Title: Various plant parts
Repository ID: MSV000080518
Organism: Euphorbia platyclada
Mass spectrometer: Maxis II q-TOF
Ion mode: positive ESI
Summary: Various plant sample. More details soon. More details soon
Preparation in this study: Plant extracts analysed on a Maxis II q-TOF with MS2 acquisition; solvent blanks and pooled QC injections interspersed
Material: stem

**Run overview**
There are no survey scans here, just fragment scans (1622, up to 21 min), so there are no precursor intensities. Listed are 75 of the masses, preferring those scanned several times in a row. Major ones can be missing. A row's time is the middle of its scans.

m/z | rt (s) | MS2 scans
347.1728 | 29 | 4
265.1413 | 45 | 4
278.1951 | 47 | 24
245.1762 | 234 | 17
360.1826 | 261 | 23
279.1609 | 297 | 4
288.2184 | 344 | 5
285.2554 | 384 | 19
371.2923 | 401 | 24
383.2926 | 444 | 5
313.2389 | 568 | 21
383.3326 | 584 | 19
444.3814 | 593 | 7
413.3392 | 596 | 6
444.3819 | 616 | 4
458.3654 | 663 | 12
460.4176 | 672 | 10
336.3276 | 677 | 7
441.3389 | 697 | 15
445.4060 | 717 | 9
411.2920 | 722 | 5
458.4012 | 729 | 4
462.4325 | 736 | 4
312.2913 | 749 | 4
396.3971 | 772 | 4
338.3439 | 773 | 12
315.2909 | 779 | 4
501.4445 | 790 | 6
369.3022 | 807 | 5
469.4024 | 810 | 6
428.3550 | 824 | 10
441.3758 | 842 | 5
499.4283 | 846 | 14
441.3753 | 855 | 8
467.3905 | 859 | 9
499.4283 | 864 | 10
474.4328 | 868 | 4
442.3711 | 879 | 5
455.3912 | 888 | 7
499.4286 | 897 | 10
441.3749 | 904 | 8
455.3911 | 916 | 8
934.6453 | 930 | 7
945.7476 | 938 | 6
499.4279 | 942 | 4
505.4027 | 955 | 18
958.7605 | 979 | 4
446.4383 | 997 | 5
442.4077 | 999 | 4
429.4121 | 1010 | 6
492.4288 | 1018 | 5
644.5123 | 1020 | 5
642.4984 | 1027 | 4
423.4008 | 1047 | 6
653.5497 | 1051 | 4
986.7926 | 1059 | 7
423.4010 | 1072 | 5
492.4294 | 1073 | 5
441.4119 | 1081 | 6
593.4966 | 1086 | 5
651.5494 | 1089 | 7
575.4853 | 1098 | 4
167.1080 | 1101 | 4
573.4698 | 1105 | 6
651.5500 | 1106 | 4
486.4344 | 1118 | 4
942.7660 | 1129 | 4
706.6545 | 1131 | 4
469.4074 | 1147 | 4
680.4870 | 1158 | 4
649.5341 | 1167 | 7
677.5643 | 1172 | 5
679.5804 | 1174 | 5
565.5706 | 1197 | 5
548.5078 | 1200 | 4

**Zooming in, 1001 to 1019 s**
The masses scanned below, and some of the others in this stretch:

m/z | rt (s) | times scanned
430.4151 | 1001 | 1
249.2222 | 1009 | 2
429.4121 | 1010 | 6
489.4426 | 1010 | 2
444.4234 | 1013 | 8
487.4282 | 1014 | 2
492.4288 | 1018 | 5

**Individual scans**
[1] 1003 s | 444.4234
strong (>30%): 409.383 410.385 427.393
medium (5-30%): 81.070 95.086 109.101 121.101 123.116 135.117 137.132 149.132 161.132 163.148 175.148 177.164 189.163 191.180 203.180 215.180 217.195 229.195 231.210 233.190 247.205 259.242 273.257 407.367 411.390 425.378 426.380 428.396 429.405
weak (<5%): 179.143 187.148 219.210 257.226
Ion C30H54NO+, likely [M+NH4]+ of C30H50O; structure open. (p = 0.86). Class: Prenol lipids.
Peaks: 81.070 C6H9+ | 95.086 C7H11+ | 109.101 C8H13+ | 137.132 C10H17+ | 161.132 C12H17+ | 175.148 C13H19+ | 177.164 C13H21+ | 179.143 C12H19O+ | 187.148 C14H19+ | 189.163 C14H21+ | 215.180 C16H23+ | 217.195 C16H25+ | 219.210 C16H27+ | 229.195 C17H25+ | 231.210 C17H27+ | 233.190 C16H25O+ | 247.205 C17H27O+ | 257.226 C19H29+ | 259.242 C19H31+ | 273.257 C20H33+ | 409.383 C30H49+ (loss of H2O + NH3) | 427.393 C30H51O+ (loss of NH3)

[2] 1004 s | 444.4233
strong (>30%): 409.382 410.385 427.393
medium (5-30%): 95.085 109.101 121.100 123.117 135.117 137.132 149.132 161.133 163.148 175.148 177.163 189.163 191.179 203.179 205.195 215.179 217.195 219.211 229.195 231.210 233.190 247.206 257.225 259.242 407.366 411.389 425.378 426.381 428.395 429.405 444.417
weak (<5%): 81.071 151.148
Ion C30H54NO+, likely [M+NH4]+ of C30H50O; structure open. (p = 0.86). Class: Prenol lipids.
Peaks: 81.071 C6H9+ | 95.085 C7H11+ | 109.101 C8H13+ | 137.132 C10H17+ | 151.148 C11H19+ | 161.133 C12H17+ | 175.148 C13H19+ | 177.163 C13H21+ | 189.163 C14H21+ | 205.195 C15H25+ | 215.179 C16H23+ | 217.195 C16H25+ | 219.211 C16H27+ | 229.195 C17H25+ | 231.210 C17H27+ | 233.190 C16H25O+ | 247.206 C17H27O+ | 257.225 C19H29+ | 259.242 C19H31+ | 409.382 C30H49+ (loss of H2O + NH3) | 427.393 C30H51O+ (loss of NH3) | 444.417 precursor

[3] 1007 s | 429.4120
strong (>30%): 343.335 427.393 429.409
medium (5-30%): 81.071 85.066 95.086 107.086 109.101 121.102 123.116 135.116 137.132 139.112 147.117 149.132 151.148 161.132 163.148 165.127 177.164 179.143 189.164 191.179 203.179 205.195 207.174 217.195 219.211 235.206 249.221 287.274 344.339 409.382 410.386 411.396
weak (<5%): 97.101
Best ion formula, uncertain: C30H53O+. This ion alone may not settle the call. (p = 0.54).
Peaks: 81.071 C6H9+ | 85.066 C5H9O+ | 95.086 C7H11+ | 97.101 C7H13+ | 107.086 C8H11+ | 109.101 C8H13+ | 137.132 C10H17+ | 139.112 C9H15O+ | 147.117 C11H15+ | 151.148 C11H19+ | 161.132 C12H17+ | 165.127 C11H17O+ | 177.164 C13H21+ | 179.143 C12H19O+ | 189.164 C14H21+ | 205.195 C15H25+ | 207.174 C14H23O+ | 217.195 C16H25+ | 219.211 C16H27+ | 235.206 C16H27O+ | 249.221 C17H29O+ | 287.274 C21H35+ | 343.335 C25H43+ (loss of C5H10O) | 411.396 C30H51+ (loss of H2O) | 429.409 precursor

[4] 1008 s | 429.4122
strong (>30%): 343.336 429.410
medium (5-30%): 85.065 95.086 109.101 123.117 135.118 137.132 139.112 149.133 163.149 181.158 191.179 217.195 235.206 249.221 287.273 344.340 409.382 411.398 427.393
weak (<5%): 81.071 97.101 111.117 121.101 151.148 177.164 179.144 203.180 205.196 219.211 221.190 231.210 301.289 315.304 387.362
Best ion formula, uncertain: C30H53O+. This ion alone may not settle the call. (p = 0.65).
Peaks: 81.071 C6H9+ | 85.065 C5H9O+ | 95.086 C7H11+ | 97.101 C7H13+ | 109.101 C8H13+ | 111.117 C8H15+ | 137.132 C10H17+ | 139.112 C9H15O+ | 151.148 C11H19+ | 177.164 C13H21+ | 179.144 C12H19O+ | 181.158 C12H21O+ | 205.196 C15H25+ | 217.195 C16H25+ | 219.211 C16H27+ | 221.190 C15H25O+ | 231.210 C17H27+ | 235.206 C16H27O+ | 249.221 C17H29O+ | 287.273 C21H35+ | 301.289 C22H37+ | 315.304 C23H39+ | 343.336 C25H43+ (loss of C5H10O) | 387.362 C27H47O+ (loss of C3H6) | 411.398 C30H51+ (loss of H2O) | 429.410 precursor

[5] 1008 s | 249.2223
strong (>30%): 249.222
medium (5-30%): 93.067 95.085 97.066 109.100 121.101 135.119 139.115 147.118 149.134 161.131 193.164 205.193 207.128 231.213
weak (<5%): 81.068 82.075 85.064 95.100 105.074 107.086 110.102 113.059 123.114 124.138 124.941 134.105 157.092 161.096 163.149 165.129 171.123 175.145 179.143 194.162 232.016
Best ion formula, uncertain: C17H29O+. (p = 0.80).
Structure candidates for C17H28O [M+H]+, most likely first: CC(=O)C1(C)CCC23CC1C(C)(C)C2CCC3C, p=0.06 | 5-(2-hydroxyethyl)isolongifol-4-ene, CC1(C)C2CCC3(C2)C1C(CCO)=CCC3(C)C, p=0.05 | something else, p=0.89
Peaks: 81.068 C6H9+ | 85.064 C5H9O+ | 95.085 C7H11+ | 97.066 C6H9O+ | 107.086 C8H11+ | 109.100 C8H13+ | 147.118 C11H15+ | 161.131 C12H17+ (loss of C5H12O) | 165.129 C11H17O+ (loss of C6H12) | 179.143 C12H19O+ (loss of C5H10) | 205.193 C15H25+ (loss of C2H4O) | 231.213 C17H27+ (loss of H2O) | 249.222 precursor

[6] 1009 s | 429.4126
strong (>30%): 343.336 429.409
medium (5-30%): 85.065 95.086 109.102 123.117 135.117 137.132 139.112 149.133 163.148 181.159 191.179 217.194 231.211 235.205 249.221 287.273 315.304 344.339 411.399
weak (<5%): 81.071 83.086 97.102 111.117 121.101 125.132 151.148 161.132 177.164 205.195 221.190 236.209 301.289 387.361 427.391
Best ion formula, uncertain: C30H53O+. This ion alone may not settle the call. (p = 0.77).
Peaks: 81.071 C6H9+ | 83.086 C6H11+ | 85.065 C5H9O+ | 95.086 C7H11+ | 97.102 C7H13+ | 109.102 C8H13+ | 111.117 C8H15+ | 125.132 C9H17+ | 137.132 C10H17+ | 139.112 C9H15O+ | 151.148 C11H19+ | 161.132 C12H17+ | 177.164 C13H21+ | 181.159 C12H21O+ | 205.195 C15H25+ | 217.194 C16H25+ | 221.190 C15H25O+ | 231.211 C17H27+ | 235.205 C16H27O+ | 249.221 C17H29O+ | 287.273 C21H35+ | 301.289 C22H37+ | 315.304 C23H39+ | 343.336 C25H43+ (loss of C5H10O) | 387.361 C27H47O+ (loss of C3H6) | 411.399 C30H51+ (loss of H2O) | 429.409 precursor

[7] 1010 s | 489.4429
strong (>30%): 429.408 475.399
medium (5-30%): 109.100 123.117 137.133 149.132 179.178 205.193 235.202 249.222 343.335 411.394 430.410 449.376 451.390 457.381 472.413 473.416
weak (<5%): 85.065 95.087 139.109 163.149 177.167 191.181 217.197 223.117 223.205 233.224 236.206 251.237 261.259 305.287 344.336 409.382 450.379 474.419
Best ion formula, uncertain: C31H57N2O2+. This ion alone may not settle the call. Much of the strong signal is not assigned to this ion.

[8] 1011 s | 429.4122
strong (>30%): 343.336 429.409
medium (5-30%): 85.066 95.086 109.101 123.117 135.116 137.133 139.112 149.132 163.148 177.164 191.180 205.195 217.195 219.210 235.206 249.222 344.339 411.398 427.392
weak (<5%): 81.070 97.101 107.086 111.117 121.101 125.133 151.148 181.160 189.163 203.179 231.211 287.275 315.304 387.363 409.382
Best ion formula, uncertain: C30H53O+. This ion alone may not settle the call. (p = 0.68).
Peaks: 81.070 C6H9+ | 85.066 C5H9O+ | 95.086 C7H11+ | 97.101 C7H13+ | 107.086 C8H11+ | 109.101 C8H13+ | 111.117 C8H15+ | 125.133 C9H17+ | 137.133 C10H17+ | 139.112 C9H15O+ | 151.148 C11H19+ | 177.164 C13H21+ | 181.160 C12H21O+ | 189.163 C14H21+ | 205.195 C15H25+ | 217.195 C16H25+ | 219.210 C16H27+ | 231.211 C17H27+ | 235.206 C16H27O+ | 249.222 C17H29O+ | 287.275 C21H35+ | 315.304 C23H39+ | 343.336 C25H43+ (loss of C5H10O) | 387.363 C27H47O+ (loss of C3H6) | 411.398 C30H51+ (loss of H2O) | 429.409 precursor

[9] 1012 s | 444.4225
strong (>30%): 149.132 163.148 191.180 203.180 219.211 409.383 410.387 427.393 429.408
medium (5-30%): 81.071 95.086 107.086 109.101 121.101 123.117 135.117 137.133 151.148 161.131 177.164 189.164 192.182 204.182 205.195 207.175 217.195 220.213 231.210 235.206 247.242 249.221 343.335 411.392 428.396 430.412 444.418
Best ion formula, uncertain: C30H54NO+. This ion alone may not settle the call. (p = 0.82).
Peaks: 81.071 C6H9+ | 95.086 C7H11+ | 107.086 C8H11+ | 109.101 C8H13+ | 137.133 C10H17+ | 151.148 C11H19+ | 161.131 C12H17+ | 177.164 C13H21+ | 189.164 C14H21+ | 205.195 C15H25+ | 207.175 C14H23O+ | 217.195 C16H25+ | 219.211 C16H27+ | 231.210 C17H27+ | 235.206 C16H27O+ | 247.242 C18H31+ | 249.221 C17H29O+ | 343.335 C25H43+ | 409.383 C30H49+ (loss of H2O + NH3) | 427.393 C30H51O+ (loss of NH3) | 444.418 precursor

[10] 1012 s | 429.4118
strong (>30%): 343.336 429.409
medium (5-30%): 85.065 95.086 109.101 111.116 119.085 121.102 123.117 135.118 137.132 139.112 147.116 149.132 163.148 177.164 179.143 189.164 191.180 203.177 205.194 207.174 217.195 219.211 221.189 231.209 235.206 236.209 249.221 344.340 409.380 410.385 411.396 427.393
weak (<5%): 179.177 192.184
Best ion formula, uncertain: C30H53O+. This ion alone may not settle the call. (p = 0.77).
Peaks: 85.065 C5H9O+ | 95.086 C7H11+ | 109.101 C8H13+ | 111.116 C8H15+ | 119.085 C9H11+ | 137.132 C10H17+ | 139.112 C9H15O+ | 147.116 C11H15+ | 177.164 C13H21+ | 179.143 C12H19O+ | 189.164 C14H21+ | 205.194 C15H25+ | 207.174 C14H23O+ | 217.195 C16H25+ | 219.211 C16H27+ | 221.189 C15H25O+ | 231.209 C17H27+ | 235.206 C16H27O+ | 249.221 C17H29O+ | 343.336 C25H43+ (loss of C5H10O) | 411.396 C30H51+ (loss of H2O) | 429.409 precursor

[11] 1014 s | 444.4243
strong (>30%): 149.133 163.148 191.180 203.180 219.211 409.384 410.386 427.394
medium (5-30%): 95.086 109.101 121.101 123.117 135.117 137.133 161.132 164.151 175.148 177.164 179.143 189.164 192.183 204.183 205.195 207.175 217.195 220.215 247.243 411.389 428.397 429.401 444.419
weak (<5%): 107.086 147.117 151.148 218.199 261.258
Best ion formula, uncertain: C30H54NO+. This ion alone may not settle the call. (p = 0.75).
Peaks: 95.086 C7H11+ | 107.086 C8H11+ | 109.101 C8H13+ | 137.133 C10H17+ | 147.117 C11H15+ | 151.148 C11H19+ | 161.132 C12H17+ | 175.148 C13H19+ | 177.164 C13H21+ | 179.143 C12H19O+ | 189.164 C14H21+ | 205.195 C15H25+ | 207.175 C14H23O+ | 217.195 C16H25+ | 219.211 C16H27+ | 247.243 C18H31+ | 261.258 C19H33+ | 409.384 C30H49+ (loss of H2O + NH3) | 427.394 C30H51O+ (loss of NH3) | 444.419 precursor

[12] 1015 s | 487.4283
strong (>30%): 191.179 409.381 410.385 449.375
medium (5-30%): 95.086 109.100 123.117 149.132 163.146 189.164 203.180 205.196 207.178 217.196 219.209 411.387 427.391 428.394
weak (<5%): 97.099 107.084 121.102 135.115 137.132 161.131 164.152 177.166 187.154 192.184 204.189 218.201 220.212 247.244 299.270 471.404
Losses from the precursor: C6H6 to 409.381. Small ions: 95.086 C7H11+. Ranked ion formulas (unconfirmed): C31H55N2O2+ 0.16.

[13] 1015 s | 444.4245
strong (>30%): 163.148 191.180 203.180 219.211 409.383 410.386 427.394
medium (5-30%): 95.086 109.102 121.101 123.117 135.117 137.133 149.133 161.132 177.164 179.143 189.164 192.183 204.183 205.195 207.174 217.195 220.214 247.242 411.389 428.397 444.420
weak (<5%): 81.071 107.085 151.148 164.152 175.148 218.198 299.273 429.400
Best ion formula, uncertain: C30H54NO+. This ion alone may not settle the call. (p = 0.75).
Peaks: 95.086 C7H11+ | 107.085 C8H11+ | 109.102 C8H13+ | 137.133 C10H17+ | 151.148 C11H19+ | 161.132 C12H17+ | 177.164 C13H21+ | 179.143 C12H19O+ | 189.164 C14H21+ | 205.195 C15H25+ | 207.174 C14H23O+ | 217.195 C16H25+ | 219.211 C16H27+ | 247.242 C18H31+ | 299.273 C22H35+ | 409.383 C30H49+ (loss of H2O + NH3) | 427.394 C30H51O+ (loss of NH3) | 444.420 precursor

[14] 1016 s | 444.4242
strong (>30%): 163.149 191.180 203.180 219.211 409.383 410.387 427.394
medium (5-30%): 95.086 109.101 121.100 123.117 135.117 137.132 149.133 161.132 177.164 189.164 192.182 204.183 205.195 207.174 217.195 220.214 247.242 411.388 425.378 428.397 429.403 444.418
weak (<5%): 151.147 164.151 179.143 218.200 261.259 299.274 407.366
Best ion formula, uncertain: C30H54NO+. A better scan would help confirm this. (p = 0.67).
Peaks: 95.086 C7H11+ | 109.101 C8H13+ | 137.132 C10H17+ | 151.147 C11H19+ | 161.132 C12H17+ | 177.164 C13H21+ | 179.143 C12H19O+ | 189.164 C14H21+ | 205.195 C15H25+ | 207.174 C14H23O+ | 217.195 C16H25+ | 219.211 C16H27+ | 247.242 C18H31+ | 261.259 C19H33+ | 409.383 C30H49+ (loss of H2O + NH3) | 427.394 C30H51O+ (loss of NH3) | 444.418 precursor

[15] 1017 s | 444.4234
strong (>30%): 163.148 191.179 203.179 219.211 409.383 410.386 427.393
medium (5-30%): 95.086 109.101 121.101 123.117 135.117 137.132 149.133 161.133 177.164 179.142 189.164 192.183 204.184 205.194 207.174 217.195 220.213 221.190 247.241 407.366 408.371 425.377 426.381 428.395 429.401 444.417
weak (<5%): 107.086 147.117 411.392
Ion C30H54NO+, likely [M+NH4]+ of C30H50O; structure open. A better scan would help confirm this. (p = 0.76).
Peaks: 95.086 C7H11+ | 107.086 C8H11+ | 109.101 C8H13+ | 137.132 C10H17+ | 147.117 C11H15+ | 161.133 C12H17+ | 177.164 C13H21+ | 179.142 C12H19O+ | 189.164 C14H21+ | 205.194 C15H25+ | 207.174 C14H23O+ | 217.195 C16H25+ | 219.211 C16H27+ | 221.190 C15H25O+ | 247.241 C18H31+ | 409.383 C30H49+ (loss of H2O + NH3) | 427.393 C30H51O+ (loss of NH3) | 444.417 precursor

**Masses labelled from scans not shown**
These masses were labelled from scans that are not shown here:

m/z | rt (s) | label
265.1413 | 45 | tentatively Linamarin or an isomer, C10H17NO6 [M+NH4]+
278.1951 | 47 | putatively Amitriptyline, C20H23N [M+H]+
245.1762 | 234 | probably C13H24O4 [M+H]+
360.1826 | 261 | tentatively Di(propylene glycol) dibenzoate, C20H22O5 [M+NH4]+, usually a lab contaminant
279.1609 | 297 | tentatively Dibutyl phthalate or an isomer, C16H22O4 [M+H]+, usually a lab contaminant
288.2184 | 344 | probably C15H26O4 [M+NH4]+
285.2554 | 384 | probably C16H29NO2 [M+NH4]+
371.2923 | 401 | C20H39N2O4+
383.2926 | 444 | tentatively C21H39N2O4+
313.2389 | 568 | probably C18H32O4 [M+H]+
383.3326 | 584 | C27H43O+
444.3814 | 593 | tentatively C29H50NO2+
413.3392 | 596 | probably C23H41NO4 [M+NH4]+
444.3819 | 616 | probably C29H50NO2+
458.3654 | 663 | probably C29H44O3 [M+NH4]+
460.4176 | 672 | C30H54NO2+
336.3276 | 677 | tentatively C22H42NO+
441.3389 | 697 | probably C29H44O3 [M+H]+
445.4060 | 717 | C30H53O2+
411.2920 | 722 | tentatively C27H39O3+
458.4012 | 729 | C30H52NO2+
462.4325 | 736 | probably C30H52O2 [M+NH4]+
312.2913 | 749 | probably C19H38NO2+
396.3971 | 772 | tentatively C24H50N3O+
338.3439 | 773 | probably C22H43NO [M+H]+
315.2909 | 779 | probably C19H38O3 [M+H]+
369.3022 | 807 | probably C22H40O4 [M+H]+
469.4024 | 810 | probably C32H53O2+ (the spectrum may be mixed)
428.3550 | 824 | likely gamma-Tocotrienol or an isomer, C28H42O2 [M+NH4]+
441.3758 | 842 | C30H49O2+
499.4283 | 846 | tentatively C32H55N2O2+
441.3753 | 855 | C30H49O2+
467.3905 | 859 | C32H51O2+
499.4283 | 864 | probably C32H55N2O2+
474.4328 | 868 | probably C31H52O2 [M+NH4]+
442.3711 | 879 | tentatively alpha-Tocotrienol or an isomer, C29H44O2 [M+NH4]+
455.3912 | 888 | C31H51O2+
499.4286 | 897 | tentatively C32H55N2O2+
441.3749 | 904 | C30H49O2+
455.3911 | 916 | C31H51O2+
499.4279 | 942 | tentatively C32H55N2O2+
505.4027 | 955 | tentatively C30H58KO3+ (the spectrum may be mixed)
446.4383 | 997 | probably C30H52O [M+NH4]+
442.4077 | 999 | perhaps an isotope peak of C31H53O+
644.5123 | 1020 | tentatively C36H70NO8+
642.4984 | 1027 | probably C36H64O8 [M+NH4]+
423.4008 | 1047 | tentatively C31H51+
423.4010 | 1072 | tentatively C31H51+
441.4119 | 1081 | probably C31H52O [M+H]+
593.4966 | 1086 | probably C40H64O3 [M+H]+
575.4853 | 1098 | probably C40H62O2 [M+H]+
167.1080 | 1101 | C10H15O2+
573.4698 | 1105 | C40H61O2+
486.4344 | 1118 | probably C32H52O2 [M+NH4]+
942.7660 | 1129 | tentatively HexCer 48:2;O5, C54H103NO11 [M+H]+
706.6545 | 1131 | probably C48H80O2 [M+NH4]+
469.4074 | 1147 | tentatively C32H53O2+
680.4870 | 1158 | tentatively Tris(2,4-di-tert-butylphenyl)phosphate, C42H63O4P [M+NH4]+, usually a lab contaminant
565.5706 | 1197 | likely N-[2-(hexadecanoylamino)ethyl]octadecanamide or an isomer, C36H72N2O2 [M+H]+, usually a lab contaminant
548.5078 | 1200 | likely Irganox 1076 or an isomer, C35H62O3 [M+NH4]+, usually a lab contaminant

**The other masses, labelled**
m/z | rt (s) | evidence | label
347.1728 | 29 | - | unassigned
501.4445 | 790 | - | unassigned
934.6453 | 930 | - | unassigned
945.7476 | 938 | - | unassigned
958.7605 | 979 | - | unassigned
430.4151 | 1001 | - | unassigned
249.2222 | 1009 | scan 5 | tentatively C17H29O+
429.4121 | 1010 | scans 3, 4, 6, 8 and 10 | tentatively C30H53O+
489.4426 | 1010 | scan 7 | tentatively C31H57N2O2+ (the spectrum may be mixed)
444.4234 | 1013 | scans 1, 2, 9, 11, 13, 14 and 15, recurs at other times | probably C30H50O [M+NH4]+ (perhaps background, or a peak's tail)
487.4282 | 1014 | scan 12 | unassigned
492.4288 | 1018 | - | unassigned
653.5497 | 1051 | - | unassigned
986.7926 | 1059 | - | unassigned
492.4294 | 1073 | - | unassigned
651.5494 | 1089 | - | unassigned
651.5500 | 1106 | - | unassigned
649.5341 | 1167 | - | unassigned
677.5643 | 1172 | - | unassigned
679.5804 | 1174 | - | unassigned